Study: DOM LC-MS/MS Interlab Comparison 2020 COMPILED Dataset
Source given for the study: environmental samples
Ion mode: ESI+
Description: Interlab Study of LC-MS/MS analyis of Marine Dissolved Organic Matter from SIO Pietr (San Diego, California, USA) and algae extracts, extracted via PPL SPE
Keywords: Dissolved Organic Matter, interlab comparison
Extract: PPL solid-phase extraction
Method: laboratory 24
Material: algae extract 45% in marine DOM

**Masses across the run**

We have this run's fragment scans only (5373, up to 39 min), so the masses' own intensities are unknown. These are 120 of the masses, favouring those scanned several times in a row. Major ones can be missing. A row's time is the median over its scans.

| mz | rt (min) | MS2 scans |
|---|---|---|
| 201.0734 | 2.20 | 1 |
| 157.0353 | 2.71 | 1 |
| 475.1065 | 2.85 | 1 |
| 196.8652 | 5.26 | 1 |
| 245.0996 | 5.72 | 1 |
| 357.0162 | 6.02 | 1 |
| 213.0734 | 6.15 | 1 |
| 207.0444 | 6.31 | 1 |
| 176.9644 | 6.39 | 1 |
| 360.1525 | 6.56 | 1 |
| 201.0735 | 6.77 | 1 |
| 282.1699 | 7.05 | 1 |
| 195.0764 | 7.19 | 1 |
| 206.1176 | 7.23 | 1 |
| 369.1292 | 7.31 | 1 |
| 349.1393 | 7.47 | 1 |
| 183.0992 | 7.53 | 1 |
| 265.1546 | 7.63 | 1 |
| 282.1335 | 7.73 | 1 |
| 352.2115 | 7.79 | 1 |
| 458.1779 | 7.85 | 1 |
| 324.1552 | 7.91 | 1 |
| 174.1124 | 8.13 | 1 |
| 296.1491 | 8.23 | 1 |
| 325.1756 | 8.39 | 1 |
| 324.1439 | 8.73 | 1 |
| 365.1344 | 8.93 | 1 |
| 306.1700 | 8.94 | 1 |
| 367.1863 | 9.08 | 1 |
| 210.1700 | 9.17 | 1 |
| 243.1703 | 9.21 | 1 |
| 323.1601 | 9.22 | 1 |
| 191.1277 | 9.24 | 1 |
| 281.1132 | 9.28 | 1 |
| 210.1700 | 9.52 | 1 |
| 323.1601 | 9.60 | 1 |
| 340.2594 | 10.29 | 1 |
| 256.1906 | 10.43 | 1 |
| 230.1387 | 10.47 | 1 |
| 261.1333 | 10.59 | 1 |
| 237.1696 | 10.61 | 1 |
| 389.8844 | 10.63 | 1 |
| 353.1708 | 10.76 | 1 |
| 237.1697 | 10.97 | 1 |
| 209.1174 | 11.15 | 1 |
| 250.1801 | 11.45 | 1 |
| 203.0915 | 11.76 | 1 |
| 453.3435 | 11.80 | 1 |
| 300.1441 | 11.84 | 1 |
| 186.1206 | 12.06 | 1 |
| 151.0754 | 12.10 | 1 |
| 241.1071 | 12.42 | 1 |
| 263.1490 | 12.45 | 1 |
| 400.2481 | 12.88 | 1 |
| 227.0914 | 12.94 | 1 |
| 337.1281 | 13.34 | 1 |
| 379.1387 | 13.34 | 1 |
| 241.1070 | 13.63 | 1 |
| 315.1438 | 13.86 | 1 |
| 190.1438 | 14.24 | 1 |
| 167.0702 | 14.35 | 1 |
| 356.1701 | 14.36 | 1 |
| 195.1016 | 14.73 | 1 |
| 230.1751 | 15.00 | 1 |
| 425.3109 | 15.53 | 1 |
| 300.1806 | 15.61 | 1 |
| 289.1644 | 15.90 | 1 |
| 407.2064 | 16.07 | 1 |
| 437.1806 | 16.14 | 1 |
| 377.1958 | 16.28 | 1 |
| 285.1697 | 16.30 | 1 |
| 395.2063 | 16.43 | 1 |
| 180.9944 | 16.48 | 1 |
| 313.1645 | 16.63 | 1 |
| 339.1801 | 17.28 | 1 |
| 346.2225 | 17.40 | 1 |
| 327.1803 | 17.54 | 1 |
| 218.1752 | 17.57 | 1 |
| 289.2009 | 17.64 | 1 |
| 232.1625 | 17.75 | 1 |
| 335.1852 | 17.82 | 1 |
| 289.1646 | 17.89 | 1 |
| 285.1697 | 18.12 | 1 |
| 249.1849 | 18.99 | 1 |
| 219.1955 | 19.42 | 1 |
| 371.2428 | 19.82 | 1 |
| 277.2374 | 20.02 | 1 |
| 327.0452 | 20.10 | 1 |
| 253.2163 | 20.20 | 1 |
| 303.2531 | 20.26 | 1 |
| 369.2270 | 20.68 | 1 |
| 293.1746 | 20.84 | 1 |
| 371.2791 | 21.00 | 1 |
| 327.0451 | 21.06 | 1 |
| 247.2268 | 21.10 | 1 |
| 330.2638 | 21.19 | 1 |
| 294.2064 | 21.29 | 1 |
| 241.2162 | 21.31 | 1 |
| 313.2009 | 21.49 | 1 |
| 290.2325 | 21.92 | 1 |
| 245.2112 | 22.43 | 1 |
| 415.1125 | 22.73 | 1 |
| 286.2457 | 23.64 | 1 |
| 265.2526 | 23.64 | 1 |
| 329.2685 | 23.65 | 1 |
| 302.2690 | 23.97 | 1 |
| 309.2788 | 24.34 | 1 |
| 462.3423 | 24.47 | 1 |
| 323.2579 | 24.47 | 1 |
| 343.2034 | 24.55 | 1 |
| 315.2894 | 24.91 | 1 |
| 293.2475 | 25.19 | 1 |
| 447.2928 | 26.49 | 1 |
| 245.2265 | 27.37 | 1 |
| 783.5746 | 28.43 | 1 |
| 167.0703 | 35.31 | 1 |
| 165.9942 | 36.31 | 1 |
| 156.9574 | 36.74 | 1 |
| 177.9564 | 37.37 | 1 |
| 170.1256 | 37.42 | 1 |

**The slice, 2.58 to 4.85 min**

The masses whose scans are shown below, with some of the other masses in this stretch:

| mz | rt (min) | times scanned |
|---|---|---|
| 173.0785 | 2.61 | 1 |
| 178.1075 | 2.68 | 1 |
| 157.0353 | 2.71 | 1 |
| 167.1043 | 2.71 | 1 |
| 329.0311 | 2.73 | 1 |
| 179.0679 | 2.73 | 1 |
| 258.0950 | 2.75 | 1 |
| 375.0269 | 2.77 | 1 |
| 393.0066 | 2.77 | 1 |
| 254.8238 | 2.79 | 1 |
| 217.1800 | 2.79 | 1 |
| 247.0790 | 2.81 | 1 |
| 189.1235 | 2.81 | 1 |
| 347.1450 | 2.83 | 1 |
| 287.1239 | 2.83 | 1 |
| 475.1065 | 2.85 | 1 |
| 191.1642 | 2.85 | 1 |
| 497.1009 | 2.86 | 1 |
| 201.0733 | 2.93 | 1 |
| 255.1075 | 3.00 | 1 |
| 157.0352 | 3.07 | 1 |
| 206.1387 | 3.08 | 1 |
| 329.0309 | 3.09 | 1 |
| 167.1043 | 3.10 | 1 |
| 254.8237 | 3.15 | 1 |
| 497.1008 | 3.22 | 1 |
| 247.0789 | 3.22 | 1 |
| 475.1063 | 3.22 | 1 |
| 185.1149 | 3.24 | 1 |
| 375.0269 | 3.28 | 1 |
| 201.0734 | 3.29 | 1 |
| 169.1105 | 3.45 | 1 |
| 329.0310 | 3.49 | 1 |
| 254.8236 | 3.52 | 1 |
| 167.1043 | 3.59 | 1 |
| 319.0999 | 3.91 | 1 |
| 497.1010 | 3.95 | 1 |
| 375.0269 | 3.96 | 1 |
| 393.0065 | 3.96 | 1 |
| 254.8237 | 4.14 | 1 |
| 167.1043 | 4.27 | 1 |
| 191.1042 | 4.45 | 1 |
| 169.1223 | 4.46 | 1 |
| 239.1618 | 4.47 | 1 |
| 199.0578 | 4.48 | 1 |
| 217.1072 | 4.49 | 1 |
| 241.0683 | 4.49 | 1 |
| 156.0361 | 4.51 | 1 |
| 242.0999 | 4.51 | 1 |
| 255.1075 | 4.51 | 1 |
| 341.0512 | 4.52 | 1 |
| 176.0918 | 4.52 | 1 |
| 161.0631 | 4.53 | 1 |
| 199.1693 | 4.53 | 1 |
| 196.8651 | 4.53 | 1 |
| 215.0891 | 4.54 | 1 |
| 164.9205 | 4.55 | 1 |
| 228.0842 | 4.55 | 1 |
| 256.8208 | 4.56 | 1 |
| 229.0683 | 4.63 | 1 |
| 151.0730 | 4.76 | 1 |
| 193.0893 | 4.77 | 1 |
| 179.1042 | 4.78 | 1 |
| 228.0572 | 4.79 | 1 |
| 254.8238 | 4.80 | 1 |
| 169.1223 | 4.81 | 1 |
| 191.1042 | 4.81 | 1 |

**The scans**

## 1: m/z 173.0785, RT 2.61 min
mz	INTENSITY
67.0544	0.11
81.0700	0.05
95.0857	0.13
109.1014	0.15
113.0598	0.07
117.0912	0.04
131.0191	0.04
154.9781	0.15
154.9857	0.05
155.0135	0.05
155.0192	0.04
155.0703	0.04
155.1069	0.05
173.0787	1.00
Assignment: Likely formula C6H14O4 ([M+Na]+, ion C6H14NaO4+).

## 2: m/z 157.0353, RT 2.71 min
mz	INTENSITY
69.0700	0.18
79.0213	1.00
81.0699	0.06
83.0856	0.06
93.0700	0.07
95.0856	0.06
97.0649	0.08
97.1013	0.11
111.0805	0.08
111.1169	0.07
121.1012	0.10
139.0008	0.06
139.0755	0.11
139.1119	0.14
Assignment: Best ion formula, uncertain: C4H13O2S2+. (p = 0.80).
Peaks:
79.0213 = C2H7OS+

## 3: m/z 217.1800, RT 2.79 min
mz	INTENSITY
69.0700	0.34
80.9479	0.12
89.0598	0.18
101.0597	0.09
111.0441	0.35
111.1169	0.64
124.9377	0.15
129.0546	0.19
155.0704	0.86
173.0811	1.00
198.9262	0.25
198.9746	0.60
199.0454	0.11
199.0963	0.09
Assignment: Best ion formula, uncertain: C12H25O3+.

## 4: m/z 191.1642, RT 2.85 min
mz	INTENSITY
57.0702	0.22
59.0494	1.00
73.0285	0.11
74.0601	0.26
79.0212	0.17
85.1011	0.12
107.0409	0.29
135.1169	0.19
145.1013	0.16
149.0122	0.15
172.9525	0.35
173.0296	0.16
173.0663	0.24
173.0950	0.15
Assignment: Likely formula C10H22O3 ([M+H]+, ion C10H23O3+).

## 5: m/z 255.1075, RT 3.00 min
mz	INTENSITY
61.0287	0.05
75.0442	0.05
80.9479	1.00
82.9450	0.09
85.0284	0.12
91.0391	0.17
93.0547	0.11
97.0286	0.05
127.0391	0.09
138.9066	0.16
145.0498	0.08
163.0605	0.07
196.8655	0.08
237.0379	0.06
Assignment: Likely formula C9H18O8 ([M+H]+, ion C9H19O8+). Some main peaks are unassigned, so the spectrum may be mixed.

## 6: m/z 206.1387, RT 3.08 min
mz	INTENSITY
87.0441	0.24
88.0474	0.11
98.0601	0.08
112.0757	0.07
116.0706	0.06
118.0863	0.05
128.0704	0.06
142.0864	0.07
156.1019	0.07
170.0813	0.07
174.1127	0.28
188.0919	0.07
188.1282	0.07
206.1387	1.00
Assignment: Likely formula C9H19NO4 ([M+H]+, ion C9H20NO4+). (p = 0.86).
Peaks:
87.0441 = C4H7O2+
98.0601 = C5H8NO+
112.0757 = C6H10NO+
116.0706 = C5H10NO2+
118.0863 = C5H12NO2+
128.0704 = C6H10NO2+
142.0864 = C7H12NO2+
156.1019 = C8H14NO2+
174.1127 = C8H16NO3+
188.1282 = C9H18NO3+
206.1387 = C9H20NO4+ precursor

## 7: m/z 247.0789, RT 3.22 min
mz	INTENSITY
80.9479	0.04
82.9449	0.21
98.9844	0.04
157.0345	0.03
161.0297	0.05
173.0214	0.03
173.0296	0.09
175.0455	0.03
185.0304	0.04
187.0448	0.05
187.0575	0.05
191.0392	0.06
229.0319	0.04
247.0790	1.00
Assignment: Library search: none. No formula scored well. Neutral losses: C2H4O2 to 187.0575.

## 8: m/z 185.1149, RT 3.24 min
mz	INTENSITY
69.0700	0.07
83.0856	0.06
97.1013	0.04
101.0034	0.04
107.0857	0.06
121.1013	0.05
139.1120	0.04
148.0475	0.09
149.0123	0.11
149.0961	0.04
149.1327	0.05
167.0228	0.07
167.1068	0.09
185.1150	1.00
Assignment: Ion formula C8H18NaO3+; adduct and structure open.

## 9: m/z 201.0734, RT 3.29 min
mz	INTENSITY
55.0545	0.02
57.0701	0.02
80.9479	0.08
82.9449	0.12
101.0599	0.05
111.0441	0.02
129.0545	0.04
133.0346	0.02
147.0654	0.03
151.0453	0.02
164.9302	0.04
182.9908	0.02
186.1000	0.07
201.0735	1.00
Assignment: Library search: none. No formula scored well. Low-mass fragments fit 147.0654 C6H11O4+, 129.0545 C6H9O3+, 101.0599 C5H9O2+, 57.0701 C4H9+, 55.0545 C4H7+.

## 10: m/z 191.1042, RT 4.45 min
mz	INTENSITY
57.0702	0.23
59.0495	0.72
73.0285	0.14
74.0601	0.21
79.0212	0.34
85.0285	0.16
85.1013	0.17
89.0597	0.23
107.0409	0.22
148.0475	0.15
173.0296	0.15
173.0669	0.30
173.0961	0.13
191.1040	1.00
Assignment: Best ion formula, uncertain: C10H16NaO2+. A better scan would help confirm this.

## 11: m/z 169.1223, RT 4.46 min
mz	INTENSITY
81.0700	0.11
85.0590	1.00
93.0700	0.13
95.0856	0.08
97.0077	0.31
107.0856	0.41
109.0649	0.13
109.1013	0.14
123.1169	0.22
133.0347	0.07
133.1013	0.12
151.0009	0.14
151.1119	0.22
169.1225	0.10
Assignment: Likely formula C10H16O2 ([M+H]+, ion C10H17O2+). (p = 0.95).
Peaks:
81.0700 = C6H9+
93.0700 = C7H9+
95.0856 = C7H11+
107.0856 = C8H11+
109.0649 = C7H9O+
109.1013 = C8H13+
123.1169 = C9H15+
133.1013 = C10H13+
151.1119 = C10H15O+
169.1225 = C10H17O2+ precursor

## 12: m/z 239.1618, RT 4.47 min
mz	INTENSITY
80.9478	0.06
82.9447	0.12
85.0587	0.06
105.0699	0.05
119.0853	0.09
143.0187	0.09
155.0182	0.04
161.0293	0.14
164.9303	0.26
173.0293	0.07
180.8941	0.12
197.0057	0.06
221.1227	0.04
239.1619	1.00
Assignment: Best ion formula, uncertain: C12H24NaO3+. This ion alone may not settle the call.

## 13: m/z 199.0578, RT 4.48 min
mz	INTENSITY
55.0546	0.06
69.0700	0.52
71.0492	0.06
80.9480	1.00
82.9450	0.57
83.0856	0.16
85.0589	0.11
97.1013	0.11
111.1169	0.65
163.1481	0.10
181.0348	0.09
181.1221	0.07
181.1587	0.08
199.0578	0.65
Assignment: Best ion formula, uncertain: C7H12NaO5+. Some main peaks are unassigned, so the spectrum may be mixed.

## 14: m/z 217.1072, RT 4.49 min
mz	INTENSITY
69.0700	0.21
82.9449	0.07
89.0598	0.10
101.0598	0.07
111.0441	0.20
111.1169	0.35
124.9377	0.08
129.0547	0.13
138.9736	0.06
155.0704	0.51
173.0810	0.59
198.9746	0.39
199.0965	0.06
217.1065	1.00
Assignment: Likely formula C10H16O5 ([M+H]+, ion C10H17O5+). (p = 0.82).
Peaks:
69.0700 = C5H9+
89.0598 = C4H9O2+
101.0598 = C5H9O2+
111.0441 = C6H7O2+
111.1169 = C8H15+
129.0547 = C6H9O3+
155.0704 = C8H11O3+
173.0810 = C8H13O4+
199.0965 = C10H15O4+
217.1065 = C10H17O5+ precursor
Ranked candidates:
Lactone G (AA-DEG), O=C1CCCCC(=O)OCCOCCO1 as [M+H]+: 0.32
bis(2-hydroxyethyl) hexanedioate, O=C(CCCCC(=O)OCCO)OCCO as [M+H-H2O]+: 0.08
something else: 0.60

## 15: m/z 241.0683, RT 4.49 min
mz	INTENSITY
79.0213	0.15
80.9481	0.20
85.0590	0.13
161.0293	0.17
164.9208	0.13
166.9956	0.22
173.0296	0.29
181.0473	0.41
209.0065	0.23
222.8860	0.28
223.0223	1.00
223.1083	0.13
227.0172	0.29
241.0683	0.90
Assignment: Ion formula C9H14NaO6+; adduct and structure open.

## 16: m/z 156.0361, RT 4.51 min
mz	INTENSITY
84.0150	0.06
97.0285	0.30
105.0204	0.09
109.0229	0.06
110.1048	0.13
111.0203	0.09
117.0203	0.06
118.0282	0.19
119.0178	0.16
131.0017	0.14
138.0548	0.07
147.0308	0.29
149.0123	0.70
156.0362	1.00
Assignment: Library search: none. No formula scored well.

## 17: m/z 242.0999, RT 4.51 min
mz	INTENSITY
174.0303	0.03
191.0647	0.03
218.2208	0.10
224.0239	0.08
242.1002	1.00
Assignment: Ion formula C9H17NNaO5+; adduct and structure open. This ion alone may not settle the call.

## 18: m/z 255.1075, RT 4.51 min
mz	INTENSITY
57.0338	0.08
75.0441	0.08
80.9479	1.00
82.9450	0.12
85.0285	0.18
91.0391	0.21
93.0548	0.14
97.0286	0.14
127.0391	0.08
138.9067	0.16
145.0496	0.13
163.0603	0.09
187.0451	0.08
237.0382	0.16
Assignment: Likely formula C9H18O8 ([M+H]+, ion C9H19O8+).

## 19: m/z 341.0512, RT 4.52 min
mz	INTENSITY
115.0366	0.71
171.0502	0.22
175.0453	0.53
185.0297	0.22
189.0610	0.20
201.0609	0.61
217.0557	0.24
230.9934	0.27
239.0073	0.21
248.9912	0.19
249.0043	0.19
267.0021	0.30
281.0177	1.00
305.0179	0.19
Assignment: Best ion formula, uncertain: C9H18NaO10S+.

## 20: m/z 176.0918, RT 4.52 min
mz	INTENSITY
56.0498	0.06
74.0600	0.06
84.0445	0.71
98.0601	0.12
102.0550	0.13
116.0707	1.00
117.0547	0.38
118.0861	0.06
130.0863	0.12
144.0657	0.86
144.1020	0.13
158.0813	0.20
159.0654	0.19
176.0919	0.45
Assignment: Tentatively dimethyl 2-aminopentanedioate, COC(=O)CCC(N)C(=O)OC (C7H13NO4, [M+H]+). (p = 0.51). Likely class: Carboxylic acids and derivatives.
Peaks:
56.0498 = C3H6N+
74.0600 = C3H8NO+
84.0445 = C4H6NO+
98.0601 = C5H8NO+
102.0550 = C4H8NO2+
116.0707 = C5H10NO2+
117.0547 = C5H9O3+
118.0861 = C5H12NO2+
130.0863 = C6H12NO2+
144.0657 = C6H10NO3+
158.0813 = C7H12NO3+
159.0654 = C7H11O4+
176.0919 = C7H14NO4+ precursor
Ranked candidates for C7H13NO4 [M+H]+:
dimethyl 2-aminopentanedioate, COC(=O)CCC(N)C(=O)OC: 0.51
something else: 0.49

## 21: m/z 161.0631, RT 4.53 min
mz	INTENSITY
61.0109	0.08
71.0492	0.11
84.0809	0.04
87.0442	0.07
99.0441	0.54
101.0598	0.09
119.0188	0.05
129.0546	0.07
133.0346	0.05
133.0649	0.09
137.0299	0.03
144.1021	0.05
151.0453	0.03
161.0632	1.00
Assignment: Best ion formula, uncertain: C7H13O2S+. This spectrum alone may not be enough to confirm it. (p = 0.70).
Peaks:
61.0109 = C2H5S+
71.0492 = C4H7O+
87.0442 = C4H7O2+
99.0441 = C5H7O2+
101.0598 = C5H9O2+
161.0632 = C7H13O2S+ precursor

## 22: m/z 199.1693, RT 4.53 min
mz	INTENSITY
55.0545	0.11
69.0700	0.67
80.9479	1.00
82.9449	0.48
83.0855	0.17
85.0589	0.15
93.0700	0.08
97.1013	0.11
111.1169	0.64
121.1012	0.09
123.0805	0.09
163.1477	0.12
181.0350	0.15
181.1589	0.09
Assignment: Ion formula C12H23O2+; adduct and structure open. (p = 1.00).
Peaks:
55.0545 = C4H7+
69.0700 = C5H9+
83.0855 = C6H11+
93.0700 = C7H9+
97.1013 = C7H13+
111.1169 = C8H15+
121.1012 = C9H13+
163.1477 = C12H19+
181.1589 = C12H21O+

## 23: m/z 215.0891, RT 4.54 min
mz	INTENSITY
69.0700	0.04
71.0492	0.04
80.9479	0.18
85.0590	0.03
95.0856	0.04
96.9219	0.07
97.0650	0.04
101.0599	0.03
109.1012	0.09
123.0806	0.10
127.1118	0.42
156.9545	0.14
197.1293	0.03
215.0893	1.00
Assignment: Best ion formula, uncertain: C8H16NaO5+. This spectrum alone may not be enough to confirm it. (p = 0.74).
Peaks:
69.0700 = C5H9+
71.0492 = C4H7O+
95.0856 = C7H11+
97.0650 = C6H9O+
101.0599 = C5H9O2+
123.0806 = C8H11O+
215.0893 = C8H16NaO5+ precursor

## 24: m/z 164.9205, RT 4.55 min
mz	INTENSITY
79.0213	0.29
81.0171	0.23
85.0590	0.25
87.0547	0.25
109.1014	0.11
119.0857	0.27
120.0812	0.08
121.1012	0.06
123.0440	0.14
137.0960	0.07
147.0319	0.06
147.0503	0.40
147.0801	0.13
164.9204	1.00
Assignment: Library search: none. No formula scored well.

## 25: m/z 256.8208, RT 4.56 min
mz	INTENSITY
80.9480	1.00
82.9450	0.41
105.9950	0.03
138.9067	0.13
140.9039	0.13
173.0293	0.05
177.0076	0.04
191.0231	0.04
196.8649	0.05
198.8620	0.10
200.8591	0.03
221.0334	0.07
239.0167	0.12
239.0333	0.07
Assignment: Reads as inorganic or metal-containing ion. (p = 0.80)

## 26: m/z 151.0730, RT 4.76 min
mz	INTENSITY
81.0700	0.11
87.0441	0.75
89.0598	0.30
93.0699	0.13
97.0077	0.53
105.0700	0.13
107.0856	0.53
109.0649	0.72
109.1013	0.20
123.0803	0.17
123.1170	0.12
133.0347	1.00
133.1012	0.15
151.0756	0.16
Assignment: Ion formula C9H11O2+; adduct and structure open. (p = 0.92).
Peaks:
81.0700 = C6H9+
87.0441 = C4H7O2+
93.0699 = C7H9+
105.0700 = C8H9+
107.0856 = C8H11+
109.0649 = C7H9O+
123.0803 = C8H11O+
151.0756 = C9H11O2+ precursor

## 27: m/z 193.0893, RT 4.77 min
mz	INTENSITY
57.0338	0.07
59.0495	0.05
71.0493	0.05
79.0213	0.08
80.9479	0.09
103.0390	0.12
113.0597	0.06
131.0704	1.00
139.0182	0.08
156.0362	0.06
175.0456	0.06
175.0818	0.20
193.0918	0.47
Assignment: Best ion formula, uncertain: C8H17O3S+. (p = 0.87).
Peaks:
57.0338 = C3H5O+
59.0495 = C3H7O+
71.0493 = C4H7O+
79.0213 = C2H7OS+
103.0390 = C4H7O3+
113.0597 = C6H9O2+
131.0704 = C6H11O3+

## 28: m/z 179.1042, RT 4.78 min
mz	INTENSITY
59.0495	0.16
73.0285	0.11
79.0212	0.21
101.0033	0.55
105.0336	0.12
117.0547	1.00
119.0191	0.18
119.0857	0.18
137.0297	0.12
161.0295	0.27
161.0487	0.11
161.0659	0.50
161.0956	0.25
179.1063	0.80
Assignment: Likely formula C11H14O2 ([M+H]+, ion C11H15O2+).

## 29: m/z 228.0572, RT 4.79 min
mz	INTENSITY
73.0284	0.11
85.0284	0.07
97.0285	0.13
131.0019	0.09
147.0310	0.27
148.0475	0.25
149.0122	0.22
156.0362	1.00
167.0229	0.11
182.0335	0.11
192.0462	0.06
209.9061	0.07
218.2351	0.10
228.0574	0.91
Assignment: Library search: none. No formula scored well. Low-mass fragments fit 73.0284 C3H5O2+.

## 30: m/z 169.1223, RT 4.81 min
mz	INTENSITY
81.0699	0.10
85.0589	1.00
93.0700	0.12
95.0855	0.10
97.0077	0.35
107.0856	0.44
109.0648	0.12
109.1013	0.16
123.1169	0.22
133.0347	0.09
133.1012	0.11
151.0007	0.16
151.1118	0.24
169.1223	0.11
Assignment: Likely formula C10H16O2 ([M+H]+, ion C10H17O2+).

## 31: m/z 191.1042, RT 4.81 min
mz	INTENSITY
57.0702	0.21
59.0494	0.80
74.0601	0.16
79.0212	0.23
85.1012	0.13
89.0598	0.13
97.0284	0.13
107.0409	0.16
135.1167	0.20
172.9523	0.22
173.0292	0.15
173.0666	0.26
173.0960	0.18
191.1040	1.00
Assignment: Best ion formula, uncertain: C10H16NaO2+. A better scan would help confirm this.

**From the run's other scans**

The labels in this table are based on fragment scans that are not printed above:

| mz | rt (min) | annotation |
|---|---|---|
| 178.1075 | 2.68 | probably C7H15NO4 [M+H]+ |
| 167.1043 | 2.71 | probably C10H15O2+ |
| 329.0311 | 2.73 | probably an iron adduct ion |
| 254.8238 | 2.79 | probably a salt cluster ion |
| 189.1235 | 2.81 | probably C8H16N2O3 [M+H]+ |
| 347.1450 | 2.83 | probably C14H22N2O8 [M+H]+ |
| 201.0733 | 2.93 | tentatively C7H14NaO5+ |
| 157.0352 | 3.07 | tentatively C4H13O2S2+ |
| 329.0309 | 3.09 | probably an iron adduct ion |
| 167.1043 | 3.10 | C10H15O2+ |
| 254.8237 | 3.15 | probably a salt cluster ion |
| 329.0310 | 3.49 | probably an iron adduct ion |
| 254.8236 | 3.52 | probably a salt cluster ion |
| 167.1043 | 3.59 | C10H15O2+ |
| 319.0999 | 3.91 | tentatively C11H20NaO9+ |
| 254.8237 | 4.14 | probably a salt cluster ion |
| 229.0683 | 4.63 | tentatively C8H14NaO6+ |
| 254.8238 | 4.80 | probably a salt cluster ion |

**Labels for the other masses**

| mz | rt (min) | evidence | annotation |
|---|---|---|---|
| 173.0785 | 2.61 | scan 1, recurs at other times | probably C6H14O4 [M+Na]+ (perhaps background, or a peak's tail) |
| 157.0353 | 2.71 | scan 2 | tentatively C4H13O2S2+ |
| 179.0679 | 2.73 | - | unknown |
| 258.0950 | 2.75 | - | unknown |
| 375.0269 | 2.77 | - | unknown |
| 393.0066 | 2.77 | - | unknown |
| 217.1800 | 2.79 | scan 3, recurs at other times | tentatively C12H25O3+ (perhaps background, or a peak's tail) |
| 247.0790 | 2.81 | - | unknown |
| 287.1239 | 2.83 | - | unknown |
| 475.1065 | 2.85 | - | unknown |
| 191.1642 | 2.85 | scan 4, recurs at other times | probably C10H22O3 [M+H]+ (perhaps background, or a peak's tail) |
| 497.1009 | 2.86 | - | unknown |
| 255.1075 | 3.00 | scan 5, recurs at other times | probably C9H18O8 [M+H]+ (the spectrum may be mixed) (perhaps background, or a peak's tail) |
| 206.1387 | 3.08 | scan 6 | probably C9H19NO4 [M+H]+ |
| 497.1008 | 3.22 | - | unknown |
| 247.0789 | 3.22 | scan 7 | unknown |
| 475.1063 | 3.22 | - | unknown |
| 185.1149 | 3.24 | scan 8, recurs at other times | probably C8H18NaO3+ (perhaps background, or a peak's tail) |
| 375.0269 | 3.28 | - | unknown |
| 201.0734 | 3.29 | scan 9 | unknown |
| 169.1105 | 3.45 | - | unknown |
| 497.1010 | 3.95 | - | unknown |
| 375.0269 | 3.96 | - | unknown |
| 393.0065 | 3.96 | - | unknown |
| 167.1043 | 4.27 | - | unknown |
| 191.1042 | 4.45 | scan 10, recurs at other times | tentatively C10H16NaO2+ (perhaps background, or a peak's tail) |
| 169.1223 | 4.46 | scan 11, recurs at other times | probably C10H16O2 [M+H]+ (perhaps background, or a peak's tail) |
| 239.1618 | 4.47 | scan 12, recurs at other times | tentatively C12H24NaO3+ (perhaps background, or a peak's tail) |
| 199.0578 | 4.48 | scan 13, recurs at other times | tentatively C7H12NaO5+ (the spectrum may be mixed) (perhaps background, or a peak's tail) |
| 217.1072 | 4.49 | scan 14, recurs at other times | probably C10H16O5 [M+H]+ (perhaps background, or a peak's tail) |
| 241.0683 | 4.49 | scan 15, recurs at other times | probably C9H14NaO6+ (perhaps background, or a peak's tail) |
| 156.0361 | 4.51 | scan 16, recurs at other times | unknown (perhaps background, or a peak's tail) |
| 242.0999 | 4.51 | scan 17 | probably C9H17NNaO5+ |
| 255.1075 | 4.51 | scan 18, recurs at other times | probably C9H18O8 [M+H]+ (perhaps background, or a peak's tail) |
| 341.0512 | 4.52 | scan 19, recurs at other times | tentatively C9H18NaO10S+ (perhaps background, or a peak's tail) |
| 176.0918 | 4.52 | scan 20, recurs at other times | tentatively dimethyl 2-aminopentanedioate, C7H13NO4 [M+H]+ (perhaps background, or a peak's tail) |
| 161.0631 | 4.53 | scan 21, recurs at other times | tentatively C7H13O2S+ (perhaps background, or a peak's tail) |
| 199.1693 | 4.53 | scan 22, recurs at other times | C12H23O2+ (perhaps background, or a peak's tail) |
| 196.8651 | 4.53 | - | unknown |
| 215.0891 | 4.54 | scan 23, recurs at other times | tentatively C8H16NaO5+ (perhaps background, or a peak's tail) |
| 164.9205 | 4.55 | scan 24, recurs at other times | unknown (perhaps background, or a peak's tail) |
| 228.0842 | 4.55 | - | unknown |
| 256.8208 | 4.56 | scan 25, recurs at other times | probably an inorganic or metal-containing ion (perhaps background, or a peak's tail) |
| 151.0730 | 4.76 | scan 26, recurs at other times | C9H11O2+ (perhaps background, or a peak's tail) |
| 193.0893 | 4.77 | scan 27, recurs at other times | tentatively C8H17O3S+ (perhaps background, or a peak's tail) |
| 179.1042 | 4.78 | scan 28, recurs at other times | probably C11H14O2 [M+H]+ (perhaps background, or a peak's tail) |
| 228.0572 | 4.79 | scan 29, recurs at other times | unknown (perhaps background, or a peak's tail) |
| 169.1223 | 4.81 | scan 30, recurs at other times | probably C10H16O2 [M+H]+ (perhaps background, or a peak's tail) |
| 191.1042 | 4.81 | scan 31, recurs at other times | tentatively C10H16NaO2+ (perhaps background, or a peak's tail) |